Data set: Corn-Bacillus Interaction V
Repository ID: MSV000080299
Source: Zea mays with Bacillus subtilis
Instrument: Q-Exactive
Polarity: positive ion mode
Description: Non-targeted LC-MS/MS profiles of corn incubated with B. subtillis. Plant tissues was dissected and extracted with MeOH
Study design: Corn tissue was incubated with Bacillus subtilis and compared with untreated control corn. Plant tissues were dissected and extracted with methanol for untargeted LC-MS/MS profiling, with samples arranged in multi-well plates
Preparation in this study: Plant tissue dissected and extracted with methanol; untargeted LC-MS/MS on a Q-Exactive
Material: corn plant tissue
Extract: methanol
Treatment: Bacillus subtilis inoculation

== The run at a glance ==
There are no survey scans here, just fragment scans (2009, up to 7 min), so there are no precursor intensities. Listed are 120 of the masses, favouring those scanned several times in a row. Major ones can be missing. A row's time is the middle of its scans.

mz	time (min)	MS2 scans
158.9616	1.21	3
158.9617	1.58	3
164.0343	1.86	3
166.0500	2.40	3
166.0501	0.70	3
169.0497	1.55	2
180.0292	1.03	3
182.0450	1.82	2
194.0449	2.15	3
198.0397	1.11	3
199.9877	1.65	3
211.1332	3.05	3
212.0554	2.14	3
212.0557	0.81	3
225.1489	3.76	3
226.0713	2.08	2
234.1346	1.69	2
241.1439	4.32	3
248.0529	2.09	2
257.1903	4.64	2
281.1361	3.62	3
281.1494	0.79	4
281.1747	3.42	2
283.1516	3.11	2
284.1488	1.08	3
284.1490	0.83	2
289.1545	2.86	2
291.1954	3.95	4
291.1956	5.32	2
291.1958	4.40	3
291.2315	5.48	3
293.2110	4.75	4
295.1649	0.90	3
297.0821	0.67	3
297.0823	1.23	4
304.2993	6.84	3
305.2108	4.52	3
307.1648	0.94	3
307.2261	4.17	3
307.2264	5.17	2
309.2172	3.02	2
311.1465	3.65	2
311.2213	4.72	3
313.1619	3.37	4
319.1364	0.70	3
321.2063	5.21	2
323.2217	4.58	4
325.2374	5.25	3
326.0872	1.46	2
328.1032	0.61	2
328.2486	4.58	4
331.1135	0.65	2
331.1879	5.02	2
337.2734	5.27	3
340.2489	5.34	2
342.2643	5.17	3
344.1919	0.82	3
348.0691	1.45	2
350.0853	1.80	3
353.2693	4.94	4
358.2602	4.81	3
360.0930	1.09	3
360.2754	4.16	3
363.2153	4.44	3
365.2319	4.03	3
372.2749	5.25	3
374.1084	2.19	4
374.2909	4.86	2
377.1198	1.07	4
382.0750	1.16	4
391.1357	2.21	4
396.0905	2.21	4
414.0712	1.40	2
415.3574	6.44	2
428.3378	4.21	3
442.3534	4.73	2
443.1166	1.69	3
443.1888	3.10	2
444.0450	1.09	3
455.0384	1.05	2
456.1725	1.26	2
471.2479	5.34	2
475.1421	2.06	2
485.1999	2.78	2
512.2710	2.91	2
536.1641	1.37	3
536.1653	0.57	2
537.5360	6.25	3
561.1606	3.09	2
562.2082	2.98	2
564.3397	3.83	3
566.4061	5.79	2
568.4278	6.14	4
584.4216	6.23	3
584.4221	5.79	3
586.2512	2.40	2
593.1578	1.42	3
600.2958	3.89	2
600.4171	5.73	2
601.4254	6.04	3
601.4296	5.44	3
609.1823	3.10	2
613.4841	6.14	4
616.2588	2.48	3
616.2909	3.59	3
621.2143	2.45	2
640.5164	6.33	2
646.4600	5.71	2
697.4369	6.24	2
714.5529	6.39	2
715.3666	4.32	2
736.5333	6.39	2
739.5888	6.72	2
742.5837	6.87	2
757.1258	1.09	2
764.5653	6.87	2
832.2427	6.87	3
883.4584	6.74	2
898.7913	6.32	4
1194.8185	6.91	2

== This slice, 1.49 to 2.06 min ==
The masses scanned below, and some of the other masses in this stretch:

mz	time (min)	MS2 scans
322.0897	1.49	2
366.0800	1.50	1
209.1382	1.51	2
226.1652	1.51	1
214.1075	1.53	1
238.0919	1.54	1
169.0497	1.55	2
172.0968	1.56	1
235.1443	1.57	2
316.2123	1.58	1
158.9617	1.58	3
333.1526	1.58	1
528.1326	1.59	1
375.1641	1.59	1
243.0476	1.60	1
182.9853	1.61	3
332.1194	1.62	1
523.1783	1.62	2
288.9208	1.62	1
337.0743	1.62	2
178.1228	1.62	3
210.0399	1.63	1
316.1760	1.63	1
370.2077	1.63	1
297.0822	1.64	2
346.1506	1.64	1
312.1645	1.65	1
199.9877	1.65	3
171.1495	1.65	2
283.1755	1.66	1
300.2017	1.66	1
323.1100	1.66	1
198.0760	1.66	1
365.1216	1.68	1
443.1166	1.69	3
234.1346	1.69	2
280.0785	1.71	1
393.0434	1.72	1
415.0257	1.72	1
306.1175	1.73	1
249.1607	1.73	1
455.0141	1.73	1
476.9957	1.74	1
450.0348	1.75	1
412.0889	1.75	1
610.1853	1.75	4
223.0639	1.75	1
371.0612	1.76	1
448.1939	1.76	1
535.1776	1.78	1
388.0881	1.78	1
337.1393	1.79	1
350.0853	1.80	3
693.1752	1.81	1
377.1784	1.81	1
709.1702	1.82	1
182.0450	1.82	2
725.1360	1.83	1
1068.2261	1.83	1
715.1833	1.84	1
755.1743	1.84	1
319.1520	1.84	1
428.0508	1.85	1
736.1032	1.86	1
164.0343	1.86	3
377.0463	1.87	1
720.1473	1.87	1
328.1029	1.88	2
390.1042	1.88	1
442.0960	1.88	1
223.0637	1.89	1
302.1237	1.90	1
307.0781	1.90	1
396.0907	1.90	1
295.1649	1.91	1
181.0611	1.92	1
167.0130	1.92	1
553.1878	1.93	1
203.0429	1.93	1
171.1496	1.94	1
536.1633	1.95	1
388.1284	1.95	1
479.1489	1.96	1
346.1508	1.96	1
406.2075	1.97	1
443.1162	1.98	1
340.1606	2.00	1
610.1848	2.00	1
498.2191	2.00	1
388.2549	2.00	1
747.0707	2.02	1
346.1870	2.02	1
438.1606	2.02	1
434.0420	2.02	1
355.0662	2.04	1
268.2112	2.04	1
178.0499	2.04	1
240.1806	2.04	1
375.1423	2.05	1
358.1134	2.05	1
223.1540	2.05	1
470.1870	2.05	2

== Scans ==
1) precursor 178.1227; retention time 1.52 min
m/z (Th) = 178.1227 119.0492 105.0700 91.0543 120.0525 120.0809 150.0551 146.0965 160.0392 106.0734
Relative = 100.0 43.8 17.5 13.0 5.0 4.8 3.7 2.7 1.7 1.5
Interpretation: Ion formula C11H16NO+; adduct and structure open. Estimated probability 1.00.
Possible structures (probability): (2-formylphenyl)methyl-trimethylazanium, C[N+](C)(C)Cc1ccccc1C=O as [M]+ 0.20; trimethyl-(4-methylbenzoyl)azanium, Cc1ccc(C(=O)[N+](C)(C)C)cc1 as [M]+ 0.15; 3-methyl-N-propylbenzamide, CCCNC(=O)c1cccc(C)c1 as [M+H]+ 0.03; not listed 0.62
Peak formulas, by exact mass: 178.1227 C11H16NO+ precursor; 146.0965 C10H12N+ loss of CH4O; 120.0809 C8H10N+ loss of C3H6O; 119.0492 C8H7O+ loss of C3H9N; 105.0700 C8H9+ loss of C3H7NO; 91.0543 C7H7+ loss of C4H9NO

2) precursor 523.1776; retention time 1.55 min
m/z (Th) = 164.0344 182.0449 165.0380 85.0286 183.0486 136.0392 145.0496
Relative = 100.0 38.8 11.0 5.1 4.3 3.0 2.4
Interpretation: DIBOA + O-Hex-Hex, O=C1C(OC2OC(CO)C(OC3OC(CO)C(O)C(O)C3O)C(O)C2O)Oc2ccccc2N1O or a close isomer (C20H27NO14, [M+NH4]+). Estimated probability 0.90. Class: Benzoxazines.
Possible structures for C20H27NO14 [M+NH4]+ (probability): DIBOA + O-Hex-Hex, O=C1C(OC2OC(CO)C(OC3OC(CO)C(O)C(O)C3O)C(O)C2O)Oc2ccccc2N1O 0.37; O=C1C(OC2OC(COC3OC(CO)C(O)C(O)C3O)C(O)C(O)C2O)Oc2ccccc2N1O (in silico) 0.03; not listed 0.60
Peak formulas, by exact mass: 182.0449 C8H8NO4+; 164.0344 C8H6NO3+; 85.0286 C4H5O2+

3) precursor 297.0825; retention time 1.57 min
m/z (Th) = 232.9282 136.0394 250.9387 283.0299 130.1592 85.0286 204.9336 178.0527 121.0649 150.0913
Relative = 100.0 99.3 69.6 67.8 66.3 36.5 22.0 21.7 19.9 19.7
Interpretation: Fragments with one fitting formula: 85.0286 C4H5O2+. Formula: undetermined. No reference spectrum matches.

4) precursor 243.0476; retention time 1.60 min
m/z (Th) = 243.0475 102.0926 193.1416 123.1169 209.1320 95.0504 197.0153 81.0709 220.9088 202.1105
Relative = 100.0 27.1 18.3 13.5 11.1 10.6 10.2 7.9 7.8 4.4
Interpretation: Formula: undetermined. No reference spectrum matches.

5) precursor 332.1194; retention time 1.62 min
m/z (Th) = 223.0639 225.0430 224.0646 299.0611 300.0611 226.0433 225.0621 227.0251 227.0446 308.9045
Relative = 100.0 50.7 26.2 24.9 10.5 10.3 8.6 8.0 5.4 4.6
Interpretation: Likely siloxane background ion. Estimated probability 0.95.

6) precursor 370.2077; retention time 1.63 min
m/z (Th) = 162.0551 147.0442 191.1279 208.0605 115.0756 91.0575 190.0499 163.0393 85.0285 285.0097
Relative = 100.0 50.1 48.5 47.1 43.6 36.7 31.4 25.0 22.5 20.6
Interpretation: Fragments with one fitting formula: 115.0756 C6H11O2+, 85.0285 C4H5O2+. Formula: undetermined. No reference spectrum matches.

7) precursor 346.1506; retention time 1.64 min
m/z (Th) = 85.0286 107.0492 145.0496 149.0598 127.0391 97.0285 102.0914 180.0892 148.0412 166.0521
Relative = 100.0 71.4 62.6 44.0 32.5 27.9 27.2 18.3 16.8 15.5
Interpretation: Ion formula C15H24NO8+; adduct and structure open. Estimated probability 1.00. Class: Organooxygen compounds.
Peak formulas, by exact mass: 149.0598 C9H9O2+; 145.0496 C6H9O4+; 127.0391 C6H7O3+; 107.0492 C7H7O+; 97.0285 C5H5O2+; 85.0286 C4H5O2+

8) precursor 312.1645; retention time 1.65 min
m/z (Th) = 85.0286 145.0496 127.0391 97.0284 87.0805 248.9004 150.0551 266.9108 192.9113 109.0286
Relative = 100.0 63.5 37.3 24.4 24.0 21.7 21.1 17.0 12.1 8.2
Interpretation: Ion formula C12H26NO8+; adduct and structure open. Estimated probability 1.00.
Peak formulas, by exact mass: 150.0551 C8H8NO2+; 145.0496 C6H9O4+; 127.0391 C6H7O3+; 109.0286 C6H5O2+; 97.0284 C5H5O2+; 87.0805 C5H11O+; 85.0286 C4H5O2+

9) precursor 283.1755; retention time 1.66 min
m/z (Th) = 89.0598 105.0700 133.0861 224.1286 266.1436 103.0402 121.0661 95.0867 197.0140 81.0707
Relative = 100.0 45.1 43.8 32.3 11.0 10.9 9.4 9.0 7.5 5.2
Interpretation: Ion formula C12H27O7+; adduct and structure open. Estimated probability 1.00. Class: Organooxygen compounds. May be an in-source fragment.
Peak formulas, by exact mass: 133.0861 C6H13O3+; 105.0700 C8H9+; 89.0598 C4H9O2+; 81.0707 C6H9+

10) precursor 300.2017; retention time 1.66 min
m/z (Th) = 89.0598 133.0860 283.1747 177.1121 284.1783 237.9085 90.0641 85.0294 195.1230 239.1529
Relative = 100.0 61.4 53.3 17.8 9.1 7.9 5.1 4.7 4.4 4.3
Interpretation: Best structure, with high confidence: Hexaethylene glycol, OCCOCCOCCOCCOCCOCCO (C12H26O7, [M+NH4]+). Estimated probability 0.93. Class: Organooxygen compounds.
Possible structures for C12H26O7 [M+NH4]+ (probability): Hexaethylene glycol, OCCOCCOCCOCCOCCOCCO 0.93; not listed 0.07
Peak formulas, by exact mass: 283.1747 C12H27O7+ loss of NH3; 195.1230 C8H19O5+ (*OCCOCCOCCOCCO); 133.0860 C6H13O3+ (*CCOCCOCCO); 89.0598 C4H9O2+ (*CCOCCO); 85.0294 C4H5O2+

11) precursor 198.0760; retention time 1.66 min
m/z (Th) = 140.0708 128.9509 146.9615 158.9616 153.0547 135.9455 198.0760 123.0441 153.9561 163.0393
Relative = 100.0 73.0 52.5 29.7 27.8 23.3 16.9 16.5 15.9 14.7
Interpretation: Best ion formula, uncertain: C9H12NO4+. A better scan would help confirm this. Much of the strong signal is not assigned to this ion.

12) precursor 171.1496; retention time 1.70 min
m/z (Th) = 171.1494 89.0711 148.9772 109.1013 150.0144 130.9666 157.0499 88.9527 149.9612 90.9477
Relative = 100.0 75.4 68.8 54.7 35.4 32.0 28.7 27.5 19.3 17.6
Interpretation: Best ion formula, uncertain: C9H19N2O+. Much of the strong signal is not assigned to this ion.

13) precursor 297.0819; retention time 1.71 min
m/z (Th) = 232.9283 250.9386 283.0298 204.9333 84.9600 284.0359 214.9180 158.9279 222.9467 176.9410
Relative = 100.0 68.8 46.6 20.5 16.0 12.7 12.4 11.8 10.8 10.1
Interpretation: Reads as iron adduct ion (FeC10H25O4S+). Estimated probability 0.56.

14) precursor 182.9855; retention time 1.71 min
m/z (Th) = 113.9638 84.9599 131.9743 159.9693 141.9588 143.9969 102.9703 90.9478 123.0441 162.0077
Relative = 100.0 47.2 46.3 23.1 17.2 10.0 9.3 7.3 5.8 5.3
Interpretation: Likely inorganic or metal-containing ion. Estimated probability 0.80.

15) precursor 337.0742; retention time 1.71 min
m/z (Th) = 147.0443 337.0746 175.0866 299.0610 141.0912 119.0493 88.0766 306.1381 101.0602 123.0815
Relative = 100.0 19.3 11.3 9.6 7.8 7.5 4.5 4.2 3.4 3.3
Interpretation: Tentative formulas, best first: C18H14N2O3P+ 0.48. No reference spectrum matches.

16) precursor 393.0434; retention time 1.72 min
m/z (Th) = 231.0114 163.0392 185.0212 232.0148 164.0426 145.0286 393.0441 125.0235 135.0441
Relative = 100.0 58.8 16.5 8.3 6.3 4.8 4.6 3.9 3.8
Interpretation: [M+Na]+ of C15H14O11; best candidate, uncertain: 2-O-Caffeoylhydroxycitric acid, O=C(O)CC(O)(C(=O)O)C(OC(=O)C=Cc1ccc(O)c(O)c1)C(=O)O. Estimated probability 0.58.
Possible structures for C15H14O11 [M+Na]+ (probability): 2-O-Caffeoylhydroxycitric acid, O=C(O)CC(O)(C(=O)O)C(OC(=O)C=Cc1ccc(O)c(O)c1)C(=O)O 0.58; not listed 0.42
Peak formulas, by exact mass: 393.0441 C15H14NaO11+ precursor; 231.0114 C6H8NaO8+; 185.0212 C9H6NaO3+; 163.0392 C9H7O3+; 145.0286 C9H5O2+

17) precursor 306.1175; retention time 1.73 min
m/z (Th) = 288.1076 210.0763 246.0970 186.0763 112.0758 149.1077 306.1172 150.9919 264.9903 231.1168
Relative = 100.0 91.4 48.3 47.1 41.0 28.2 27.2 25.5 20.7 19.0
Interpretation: C12H20NO8+; most likely C12H19NO8 as [M+H]+. No structure assigned. Estimated probability 0.73.
Peak formulas, by exact mass: 306.1172 C12H20NO8+ precursor; 288.1076 C12H18NO7+ loss of H2O; 246.0970 C10H16NO6+ loss of C2H4O2; 210.0763 C10H12NO4+; 186.0763 C8H12NO4+; 112.0758 C6H10NO+

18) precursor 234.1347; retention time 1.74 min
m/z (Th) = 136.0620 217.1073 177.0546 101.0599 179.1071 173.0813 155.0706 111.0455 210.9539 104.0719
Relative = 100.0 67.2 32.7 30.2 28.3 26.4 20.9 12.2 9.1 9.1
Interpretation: Losses from the precursor: NH3 to 217.1073. Formula: undetermined. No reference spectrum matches.

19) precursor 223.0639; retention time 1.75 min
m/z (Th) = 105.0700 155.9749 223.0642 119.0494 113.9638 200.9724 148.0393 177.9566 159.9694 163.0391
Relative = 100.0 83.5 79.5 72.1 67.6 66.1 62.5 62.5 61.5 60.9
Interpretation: Fragments with one fitting formula: 105.0700 C8H9+. Formula: undetermined. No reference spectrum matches.

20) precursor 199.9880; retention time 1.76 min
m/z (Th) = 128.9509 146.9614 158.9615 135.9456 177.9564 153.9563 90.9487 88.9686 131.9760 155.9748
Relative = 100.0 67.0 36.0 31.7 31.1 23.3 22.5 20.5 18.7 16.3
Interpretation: Likely inorganic or metal-containing ion. Estimated probability 0.80.

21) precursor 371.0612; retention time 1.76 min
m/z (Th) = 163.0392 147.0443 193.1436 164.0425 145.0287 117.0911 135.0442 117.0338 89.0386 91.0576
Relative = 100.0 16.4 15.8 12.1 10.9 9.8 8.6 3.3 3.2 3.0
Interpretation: Comes out with scan 16, and the two masses fit one molecule, C15H14O11, as [M+Na]+ there and [M+H]+ here. So this ion is probably C15H15O11+.
Possible structures for C15H14O11 [M+H]+ (probability): 2-O-Caffeoylhydroxycitric acid, O=C(O)CC(O)(C(=O)O)C(OC(=O)C=Cc1ccc(O)c(O)c1)C(=O)O 0.17; not listed 0.83
Peak formulas, by exact mass: 163.0392 C9H7O3+; 147.0443 C9H7O2+; 145.0287 C9H5O2+; 135.0442 C8H7O2+

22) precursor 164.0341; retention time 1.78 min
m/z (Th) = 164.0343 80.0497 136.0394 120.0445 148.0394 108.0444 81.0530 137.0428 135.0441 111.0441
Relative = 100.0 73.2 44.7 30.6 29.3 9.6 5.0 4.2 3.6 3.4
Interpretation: Ion formula C8H6NO3+; adduct and structure open. Estimated probability 1.00.
Peak formulas, by exact mass: 164.0343 C8H6NO3+ precursor; 136.0394 C7H6NO2+ loss of CO; 120.0445 C7H6NO+ loss of CO2; 108.0444 C6H6NO+ loss of C2O2; 80.0497 C5H6N+ loss of C3O3

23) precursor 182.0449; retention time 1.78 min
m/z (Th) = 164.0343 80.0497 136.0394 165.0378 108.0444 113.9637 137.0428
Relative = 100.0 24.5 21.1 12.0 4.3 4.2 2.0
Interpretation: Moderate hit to DIBOA, O=C1C(O)Oc2ccccc2N1O; C8H7NO4 as [M+H]+. The formula is firmer than the structure. Compound class: Benzoxazines.
Peak formulas, by exact mass: 164.0343 C8H6NO3+ loss of H2O; 136.0394 C7H6NO2+ loss of CH2O2; 108.0444 C6H6NO+ loss of C2H2O3; 80.0497 C5H6N+

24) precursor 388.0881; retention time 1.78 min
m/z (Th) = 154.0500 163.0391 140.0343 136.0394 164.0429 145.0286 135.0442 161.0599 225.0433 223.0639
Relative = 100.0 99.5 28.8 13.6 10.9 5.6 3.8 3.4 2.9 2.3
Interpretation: Appears at about the same time as scan 16, and the two masses fit one molecule, C15H14O11, as [M+Na]+ there and [M+NH4]+ here. The ion is then C15H18NO11+.
Peak formulas, by exact mass: 163.0391 C9H7O3+; 154.0500 C7H8NO3+; 145.0286 C9H5O2+

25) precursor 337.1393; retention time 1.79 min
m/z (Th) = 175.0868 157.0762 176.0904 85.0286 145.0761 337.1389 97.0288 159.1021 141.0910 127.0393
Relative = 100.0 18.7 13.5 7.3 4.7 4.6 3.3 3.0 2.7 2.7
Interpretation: C16H21N2O6+; most likely C16H20N2O6 as [M+H]+. No structure assigned. Estimated probability 0.97.
Peak formulas, by exact mass: 337.1389 C16H21N2O6+ precursor; 175.0868 C10H11N2O+; 157.0762 C10H9N2+; 145.0761 C9H9N2+; 85.0286 C4H5O2+

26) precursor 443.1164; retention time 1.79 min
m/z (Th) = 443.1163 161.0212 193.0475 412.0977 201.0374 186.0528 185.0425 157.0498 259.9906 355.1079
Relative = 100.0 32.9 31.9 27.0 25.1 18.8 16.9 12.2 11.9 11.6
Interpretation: Formula: undetermined. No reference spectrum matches.

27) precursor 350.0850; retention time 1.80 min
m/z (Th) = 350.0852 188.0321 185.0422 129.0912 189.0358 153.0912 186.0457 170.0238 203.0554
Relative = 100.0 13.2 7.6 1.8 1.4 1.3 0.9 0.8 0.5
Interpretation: C14H17NNaO8+; most likely C14H17NO8 as [M+Na]+. No structure assigned. Estimated probability 0.98.
Possible structures for C14H17NO8 [M+Na]+ (probability): HBOA + O-Hex, O=C1Nc2ccccc2OC1OC1OC(CO)C(O)C(O)C1O 0.34; O=C1Oc2ccccc2NC1OC1OC(CO)C(O)C(O)C1O 0.05; not listed 0.61
Peak formulas, by exact mass: 350.0852 C14H17NNaO8+ precursor; 188.0321 C8H7NNaO3+; 185.0422 C6H10NaO5+; 153.0912 C9H13O2+; 129.0912 C7H13O2+

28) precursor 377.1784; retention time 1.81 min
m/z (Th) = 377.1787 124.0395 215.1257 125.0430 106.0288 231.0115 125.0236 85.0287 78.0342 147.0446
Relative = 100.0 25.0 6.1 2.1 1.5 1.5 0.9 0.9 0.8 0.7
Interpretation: Best ion formula, uncertain: C15H30NaO9+. A better scan would help confirm this.

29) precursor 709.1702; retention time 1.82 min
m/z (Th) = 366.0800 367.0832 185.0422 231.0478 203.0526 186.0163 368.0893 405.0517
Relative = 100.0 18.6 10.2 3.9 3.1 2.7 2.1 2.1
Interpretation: Best ion formula, uncertain: C28H34N2NaO18+. Estimated probability 0.80.
Peak formulas, by exact mass: 366.0800 C14H17NNaO9+; 185.0422 C6H10NaO5+

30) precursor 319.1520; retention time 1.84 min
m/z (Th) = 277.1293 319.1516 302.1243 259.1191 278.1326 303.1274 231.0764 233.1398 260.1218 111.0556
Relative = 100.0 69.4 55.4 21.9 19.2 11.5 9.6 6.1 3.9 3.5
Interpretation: Best ion formula, uncertain: C14H19N6O3+. Estimated probability 0.77.
Peak formulas, by exact mass: 319.1516 C14H19N6O3+ precursor; 302.1243 C14H16N5O3+ loss of NH3; 277.1293 C13H17N4O3+ loss of CH2N2; 259.1191 C13H15N4O2+ loss of CH4N2O; 233.1398 C12H17N4O+ loss of C2H2N2O2; 231.0764 C12H11N2O3+ loss of C2H8N4

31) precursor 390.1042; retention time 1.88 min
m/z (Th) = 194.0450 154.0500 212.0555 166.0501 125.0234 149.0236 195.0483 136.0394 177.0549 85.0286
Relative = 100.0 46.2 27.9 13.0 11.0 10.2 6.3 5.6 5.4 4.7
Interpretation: C15H20NO11+; most likely C15H19NO11 as [M+H]+. No structure assigned. Estimated probability 0.96.
Peak formulas, by exact mass: 212.0555 C9H10NO5+; 194.0450 C9H8NO4+; 177.0549 C10H9O3+; 166.0501 C8H8NO3+; 154.0500 C7H8NO3+; 149.0236 C8H5O3+; 136.0394 C7H6NO2+; 125.0234 C6H5O3+; 85.0286 C4H5O2+

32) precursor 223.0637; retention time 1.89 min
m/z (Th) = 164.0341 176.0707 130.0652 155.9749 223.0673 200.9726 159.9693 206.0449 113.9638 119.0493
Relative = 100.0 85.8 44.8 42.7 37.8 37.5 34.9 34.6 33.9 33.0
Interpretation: Fragments with one fitting formula: 130.0652 C9H8N+. Formula: undetermined. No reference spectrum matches.

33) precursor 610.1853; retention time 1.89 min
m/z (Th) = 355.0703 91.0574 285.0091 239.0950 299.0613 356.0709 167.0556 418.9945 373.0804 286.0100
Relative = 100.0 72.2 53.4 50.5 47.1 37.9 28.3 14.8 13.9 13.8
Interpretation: Likely siloxane background ion. Estimated probability 0.95.

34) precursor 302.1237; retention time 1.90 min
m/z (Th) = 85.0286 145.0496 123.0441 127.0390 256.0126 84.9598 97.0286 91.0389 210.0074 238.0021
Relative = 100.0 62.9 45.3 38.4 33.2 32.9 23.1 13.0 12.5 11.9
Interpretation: Tentatively Benzoyl-beta-D-glucoside, O=C(OC1OC(CO)C(O)C(O)C1O)c1ccccc1 or a related isomer (C13H16O7, [M+NH4]+). Estimated probability 0.58. Class: Organooxygen compounds.
Peak formulas, by exact mass: 145.0496 C6H9O4+; 127.0390 C6H7O3+; 123.0441 C7H7O2+; 97.0286 C5H5O2+; 91.0389 C3H7O3+; 85.0286 C4H5O2+

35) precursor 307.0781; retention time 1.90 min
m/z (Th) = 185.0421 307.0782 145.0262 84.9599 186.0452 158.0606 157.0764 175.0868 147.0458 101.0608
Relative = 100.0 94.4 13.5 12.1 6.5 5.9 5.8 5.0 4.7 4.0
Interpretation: Comes out with scan 34, and the two masses fit one molecule, C13H16O7, as [M+NH4]+ there and [M+Na]+ here. That would make the ion C13H16NaO7+.
Possible structures for C13H16O7 [M+Na]+ (probability): Benzoyl-beta-D-glucoside, O=C(OC1OC(CO)C(O)C(O)C1O)c1ccccc1 0.28; Helicin, O=Cc1ccccc1OC1OC(CO)C(O)C(O)C1O 0.21; Helicid, O=Cc1ccc(OC2OC(CO)C(O)C(O)C2O)cc1 0.04; not listed 0.47
Peak formulas, by exact mass: 307.0782 C13H16NaO7+ precursor; 185.0421 C6H10NaO5+; 145.0262 C7H6NaO2+; 101.0608 C5H9O2+

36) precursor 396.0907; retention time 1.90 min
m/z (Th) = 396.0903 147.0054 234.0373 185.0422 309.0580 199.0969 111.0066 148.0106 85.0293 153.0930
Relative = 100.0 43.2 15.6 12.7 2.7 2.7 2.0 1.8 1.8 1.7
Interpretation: Tentatively DIMBOA + O-Hex, COc1ccc2c(c1)OC(OC1OC(CO)C(O)C(O)C1O)C(=O)N2O or a related isomer (C15H19NO10, [M+Na]+). Estimated probability 0.51.
Peak formulas, by exact mass: 396.0903 C15H19NNaO10+ precursor; 309.0580 C12H14NaO8+ loss of C3H5NO2; 234.0373 C9H9NNaO5+; 199.0969 C10H15O4+; 185.0422 C6H10NaO5+; 147.0054 C6H4NaO3+; 85.0293 C4H5O2+

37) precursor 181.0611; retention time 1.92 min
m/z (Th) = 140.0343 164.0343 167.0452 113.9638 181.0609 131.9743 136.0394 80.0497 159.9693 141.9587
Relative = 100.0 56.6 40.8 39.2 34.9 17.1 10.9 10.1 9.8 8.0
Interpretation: Ion formula C8H9N2O3+; adduct and structure open. Estimated probability 0.98. Class: Pyridines and derivatives.
Peak formulas, by exact mass: 181.0609 C8H9N2O3+ precursor; 167.0452 C7H7N2O3+ loss of CH2; 164.0343 C8H6NO3+ loss of NH3; 140.0343 C6H6NO3+ loss of C2H3N; 136.0394 C7H6NO2+ loss of CH3NO; 80.0497 C5H6N+

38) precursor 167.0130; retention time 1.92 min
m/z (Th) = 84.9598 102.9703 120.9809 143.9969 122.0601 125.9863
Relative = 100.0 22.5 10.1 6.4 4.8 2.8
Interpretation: Likely inorganic or metal-containing ion. Estimated probability 0.80.

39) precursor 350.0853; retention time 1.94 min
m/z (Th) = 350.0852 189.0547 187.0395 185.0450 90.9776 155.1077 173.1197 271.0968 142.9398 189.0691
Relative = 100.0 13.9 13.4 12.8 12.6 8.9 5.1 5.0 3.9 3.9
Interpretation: C14H17NNaO8+; most likely C14H17NO8 as [M+Na]+. No structure assigned. A better scan would help confirm this. Estimated probability 0.87.
Possible structures for C14H17NO8 [M+Na]+ (probability): HBOA + O-Hex, O=C1Nc2ccccc2OC1OC1OC(CO)C(O)C(O)C1O 0.28; O=C1Oc2ccccc2NC1OC1OC(CO)C(O)C(O)C1O 0.04; not listed 0.68
Peak formulas, by exact mass: 350.0852 C14H17NNaO8+ precursor; 189.0547 C11H9O3+; 187.0395 C11H7O3+; 185.0450 C8H9O5+; 155.1077 C9H15O2+

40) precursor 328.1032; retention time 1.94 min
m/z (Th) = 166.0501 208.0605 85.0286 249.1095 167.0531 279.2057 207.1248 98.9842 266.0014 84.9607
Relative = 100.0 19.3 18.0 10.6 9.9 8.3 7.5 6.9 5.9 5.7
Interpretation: Appears at about the same time as scan 27, and the two masses fit one molecule, C14H17NO8, as [M+Na]+ there and [M+H]+ here. So this ion is probably C14H18NO8+.
Possible structures for C14H17NO8 [M+H]+ (probability): COc1ccc2c(c1)oc(=O)n2C1OC(CO)C(O)C(O)C1O 0.28; COc1ccc(N2C(=O)OC3C(O)C(O)C(CO)OC32)c(O)c1 0.17; not listed 0.55
Peak formulas, by exact mass: 208.0605 C10H10NO4+; 166.0501 C8H8NO3+; 85.0286 C4H5O2+

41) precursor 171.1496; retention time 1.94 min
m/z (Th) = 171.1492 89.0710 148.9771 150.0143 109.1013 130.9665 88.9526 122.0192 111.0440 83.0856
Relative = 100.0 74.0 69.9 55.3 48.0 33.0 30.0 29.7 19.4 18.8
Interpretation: Best ion formula, uncertain: C9H19N2O+. Much of the strong signal is not assigned to this ion.

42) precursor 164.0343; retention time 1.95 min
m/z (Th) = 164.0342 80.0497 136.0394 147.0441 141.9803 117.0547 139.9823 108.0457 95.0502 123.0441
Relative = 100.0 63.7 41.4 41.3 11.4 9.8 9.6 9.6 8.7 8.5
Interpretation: Comes out with scan 23, and the two masses fit one molecule, C8H7NO4, as [M+H]+ there and [M+H-H2O]+ here. The ion is then C8H6NO3+.

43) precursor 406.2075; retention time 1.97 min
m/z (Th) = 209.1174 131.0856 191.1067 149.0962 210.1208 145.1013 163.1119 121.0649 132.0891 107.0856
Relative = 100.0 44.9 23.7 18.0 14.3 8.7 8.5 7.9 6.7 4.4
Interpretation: C18H32NO9+; most likely C18H28O9 as [M+NH4]+. No structure assigned. Estimated probability 0.98. Class: Fatty Acyls.
Possible structures for C18H28O9 [M+NH4]+ (probability): CC=CC(CC1C(=O)CCC1CC(=O)O)OC1OC(CO)C(O)C(O)C1O 0.14; beta-Glucopyranosyl-11-hydroxyjasmonic acid, CC(C=CCC1C(=O)CCC1CC(=O)O)OC1OC(CO)C(O)C(O)C1O 0.14; O=C(O)CC1CCC(=O)C1CCC=CCOC1OC(CO)C(O)C(O)C1O 0.09; O=C(O)CC1CCC(=O)C1CC=CCCOC1C(CO)OC(O)C(O)C1O 0.05; not listed 0.58
Peak formulas, by exact mass: 209.1174 C12H17O3+; 191.1067 C12H15O2+; 163.1119 C11H15O+; 149.0962 C10H13O+; 145.1013 C11H13+; 131.0856 C10H11+; 121.0649 C8H9O+; 107.0856 C8H11+

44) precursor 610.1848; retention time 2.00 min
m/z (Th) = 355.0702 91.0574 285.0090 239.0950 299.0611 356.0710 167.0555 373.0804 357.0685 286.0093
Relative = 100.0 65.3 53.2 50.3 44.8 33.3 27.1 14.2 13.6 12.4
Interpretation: Likely siloxane background ion. Estimated probability 0.95.

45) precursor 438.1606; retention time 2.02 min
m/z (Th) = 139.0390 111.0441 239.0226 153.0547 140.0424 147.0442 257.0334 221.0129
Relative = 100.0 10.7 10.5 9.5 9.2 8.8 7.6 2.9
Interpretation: C17H28NO12+; most likely C17H24O12 as [M+NH4]+. No structure assigned. Estimated probability 0.91.
Peak formulas, by exact mass: 153.0547 C8H9O3+; 147.0442 C9H7O2+; 139.0390 C7H7O3+; 111.0441 C6H7O2+

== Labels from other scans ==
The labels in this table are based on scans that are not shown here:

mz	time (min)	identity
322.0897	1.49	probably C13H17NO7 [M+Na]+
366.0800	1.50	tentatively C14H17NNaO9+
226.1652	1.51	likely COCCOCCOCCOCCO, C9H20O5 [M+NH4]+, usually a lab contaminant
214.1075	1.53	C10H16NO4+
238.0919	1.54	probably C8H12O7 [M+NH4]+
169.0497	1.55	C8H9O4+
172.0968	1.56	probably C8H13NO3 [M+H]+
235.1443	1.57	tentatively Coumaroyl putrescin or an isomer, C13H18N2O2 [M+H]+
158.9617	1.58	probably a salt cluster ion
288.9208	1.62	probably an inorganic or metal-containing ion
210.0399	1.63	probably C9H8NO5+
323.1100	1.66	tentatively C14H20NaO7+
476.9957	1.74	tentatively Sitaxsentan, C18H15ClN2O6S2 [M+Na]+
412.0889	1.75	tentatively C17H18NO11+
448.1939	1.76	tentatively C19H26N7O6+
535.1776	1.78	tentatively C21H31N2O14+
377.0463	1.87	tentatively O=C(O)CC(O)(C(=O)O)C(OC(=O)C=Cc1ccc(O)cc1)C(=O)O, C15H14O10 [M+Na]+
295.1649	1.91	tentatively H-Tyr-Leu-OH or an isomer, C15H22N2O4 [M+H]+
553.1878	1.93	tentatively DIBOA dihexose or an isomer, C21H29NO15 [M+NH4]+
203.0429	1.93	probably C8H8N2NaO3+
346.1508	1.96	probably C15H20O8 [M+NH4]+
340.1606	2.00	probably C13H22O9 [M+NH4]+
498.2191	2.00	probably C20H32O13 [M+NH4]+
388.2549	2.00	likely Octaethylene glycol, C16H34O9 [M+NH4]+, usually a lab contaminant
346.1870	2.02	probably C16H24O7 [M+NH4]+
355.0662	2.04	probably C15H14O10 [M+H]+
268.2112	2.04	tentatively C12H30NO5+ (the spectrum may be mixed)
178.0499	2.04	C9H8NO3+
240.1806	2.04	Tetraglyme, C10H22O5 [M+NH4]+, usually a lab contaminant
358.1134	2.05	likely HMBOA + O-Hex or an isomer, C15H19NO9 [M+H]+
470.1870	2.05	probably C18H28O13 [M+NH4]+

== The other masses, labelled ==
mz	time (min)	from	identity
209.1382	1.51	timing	probably [M+H]+ of the molecule that gives 226.1652 (likely COCCOCCOCCOCCO), usually a lab contaminant
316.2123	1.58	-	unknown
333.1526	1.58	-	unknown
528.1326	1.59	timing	probably [M+Na]+ of the molecule that gives 523.1783 (DIBOA + O-Hex-Hex or an isomer)
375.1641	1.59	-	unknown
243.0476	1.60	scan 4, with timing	probably [M+Na]+ of the molecule that gives 238.0919 (C8H12O7)
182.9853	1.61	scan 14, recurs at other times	probably an inorganic or metal-containing ion (perhaps background, or a peak's tail)
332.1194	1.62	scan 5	probably a siloxane background ion
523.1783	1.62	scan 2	DIBOA + O-Hex-Hex or an isomer, C20H27NO14 [M+NH4]+
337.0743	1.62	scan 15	unknown
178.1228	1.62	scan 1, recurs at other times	C11H16NO+ (perhaps background, or a peak's tail)
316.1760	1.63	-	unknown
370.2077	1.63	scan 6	unknown
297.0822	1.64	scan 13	probably an iron adduct ion
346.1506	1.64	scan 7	C15H24NO8+
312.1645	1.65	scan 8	C12H26NO8+
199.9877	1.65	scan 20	probably an inorganic or metal-containing ion
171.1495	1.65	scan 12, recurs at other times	tentatively C9H19N2O+ (the spectrum may be mixed) (perhaps background, or a peak's tail)
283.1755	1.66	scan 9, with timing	probably [M+H]+ of the molecule that gives 300.2017 (Hexaethylene glycol), usually a lab contaminant
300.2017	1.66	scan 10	Hexaethylene glycol, C12H26O7 [M+NH4]+, usually a lab contaminant
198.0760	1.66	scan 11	tentatively C9H12NO4+ (the spectrum may be mixed)
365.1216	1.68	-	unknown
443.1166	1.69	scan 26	unknown
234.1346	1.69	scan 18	unknown
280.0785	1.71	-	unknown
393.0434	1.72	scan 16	tentatively 2-O-Caffeoylhydroxycitric acid, C15H14O11 [M+Na]+
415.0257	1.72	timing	probably [M+2Na-H]+ of the molecule that gives 393.0434 (tentatively 2-O-Caffeoylhydroxycitric acid)
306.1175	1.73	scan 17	probably C12H19NO8 [M+H]+
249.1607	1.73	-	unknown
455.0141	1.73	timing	probably [M+H]+ of the molecule that gives 476.9957 (tentatively Sitaxsentan)
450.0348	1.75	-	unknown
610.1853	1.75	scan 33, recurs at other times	probably a siloxane background ion (perhaps background, or a peak's tail)
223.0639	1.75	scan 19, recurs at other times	unknown (perhaps background, or a peak's tail)
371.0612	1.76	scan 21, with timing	probably [M+H]+ of the molecule that gives 393.0434 (tentatively 2-O-Caffeoylhydroxycitric acid)
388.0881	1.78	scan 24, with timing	probably [M+NH4]+ of the molecule that gives 393.0434 (tentatively 2-O-Caffeoylhydroxycitric acid)
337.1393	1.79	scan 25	probably C16H20N2O6 [M+H]+
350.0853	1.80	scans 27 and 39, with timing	probably [M+Na]+ of the molecule that gives 328.1029 (C14H17NO8)
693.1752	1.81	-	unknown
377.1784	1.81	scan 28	tentatively C15H30NaO9+
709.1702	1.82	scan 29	tentatively C28H34N2NaO18+
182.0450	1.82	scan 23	tentatively DIBOA or an isomer, C8H7NO4 [M+H]+
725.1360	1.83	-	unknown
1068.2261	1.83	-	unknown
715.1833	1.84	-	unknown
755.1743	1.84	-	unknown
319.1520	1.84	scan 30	tentatively C14H19N6O3+
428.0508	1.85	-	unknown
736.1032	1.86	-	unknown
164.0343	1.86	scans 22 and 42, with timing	probably [M+H-H2O]+ of the molecule that gives 182.0450 (tentatively DIBOA or an isomer)
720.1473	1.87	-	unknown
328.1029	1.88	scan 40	probably C14H17NO8 [M+H]+
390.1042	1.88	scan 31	probably C15H19NO11 [M+H]+
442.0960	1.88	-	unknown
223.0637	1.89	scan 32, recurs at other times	unknown (perhaps background, or a peak's tail)
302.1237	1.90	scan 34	tentatively Benzoyl-beta-D-glucoside or an isomer, C13H16O7 [M+NH4]+
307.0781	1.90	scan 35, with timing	probably [M+Na]+ of the molecule that gives 302.1237 (tentatively Benzoyl-beta-D-glucoside or an isomer)
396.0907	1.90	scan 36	tentatively DIMBOA + O-Hex or an isomer, C15H19NO10 [M+Na]+
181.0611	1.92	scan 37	C8H9N2O3+
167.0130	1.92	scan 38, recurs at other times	probably an inorganic or metal-containing ion (perhaps background, or a peak's tail)
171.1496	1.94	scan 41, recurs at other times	tentatively C9H19N2O+ (the spectrum may be mixed) (perhaps background, or a peak's tail)
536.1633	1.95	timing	probably [M+H]+ of the molecule that gives 553.1878 (tentatively DIBOA dihexose or an isomer)
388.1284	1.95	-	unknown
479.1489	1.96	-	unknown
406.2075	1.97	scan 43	probably C18H28O9 [M+NH4]+
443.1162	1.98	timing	probably [M+Na]+ of the molecule that gives 438.1606 (C17H24O12)
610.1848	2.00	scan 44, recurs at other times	probably a siloxane background ion (perhaps background, or a peak's tail)
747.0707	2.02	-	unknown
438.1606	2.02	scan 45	probably C17H24O12 [M+NH4]+
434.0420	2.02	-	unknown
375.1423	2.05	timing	probably [M+NH4]+ of the molecule that gives 358.1134 (likely HMBOA + O-Hex or an isomer)
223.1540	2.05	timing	probably [M+H]+ of the molecule that gives 240.1806 (Tetraglyme), usually a lab contaminant

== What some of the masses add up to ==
- At 1.51 min, 2 masses probably come from one molecule, likely COCCOCCOCCOCCO (C9H20O5), usually a lab contaminant: 226.1652 [M+NH4]+ and 209.1382 [M+H]+.
- At 1.54 min, 2 masses probably come from one molecule, C8H12O7: 238.0919 [M+NH4]+ and 243.0476 [M+Na]+.
- At 1.62 min, 2 masses probably come from one molecule, DIBOA + O-Hex-Hex or an isomer (C20H27NO14): 523.1783 [M+NH4]+ and 528.1326 [M+Na]+.
- At 1.66 min, 2 masses probably come from one molecule, Hexaethylene glycol (C12H26O7), usually a lab contaminant: 300.2017 [M+NH4]+ and 283.1755 [M+H]+.
- At 1.72 min, 4 masses probably come from one molecule, tentatively 2-O-Caffeoylhydroxycitric acid (C15H14O11): 393.0434 [M+Na]+, 371.0612 [M+H]+, 388.0881 [M+NH4]+ and 415.0257 [M+2Na-H]+.
- At 1.74 min, 2 masses probably come from one molecule, tentatively Sitaxsentan (C18H15ClN2O6S2): 476.9957 [M+Na]+ and 455.0141 [M+H]+.
- At 1.82 min, 2 masses probably come from one molecule, tentatively DIBOA or an isomer (C8H7NO4): 182.0450 [M+H]+ and 164.0343 [M+H-H2O]+.
- At 1.88 min, 2 masses probably come from one molecule, C14H17NO8: 328.1029 [M+H]+ and 350.0853 [M+Na]+.
- At 1.90 min, 2 masses probably come from one molecule, tentatively Benzoyl-beta-D-glucoside or an isomer (C13H16O7): 302.1237 [M+NH4]+ and 307.0781 [M+Na]+.
- At 1.93 min, 2 masses probably come from one molecule, tentatively DIBOA dihexose or an isomer (C21H29NO15): 553.1878 [M+NH4]+ and 536.1633 [M+H]+.
- At 2.02 min, 2 masses probably come from one molecule, C17H24O12: 438.1606 [M+NH4]+ and 443.1162 [M+Na]+.
- At 2.04 min, 2 masses probably come from one molecule, Tetraglyme (C10H22O5), usually a lab contaminant: 240.1806 [M+NH4]+ and 223.1540 [M+H]+.
- At 2.05 min, 2 masses probably come from one molecule, likely HMBOA + O-Hex or an isomer (C15H19NO9): 358.1134 [M+H]+ and 375.1423 [M+NH4]+.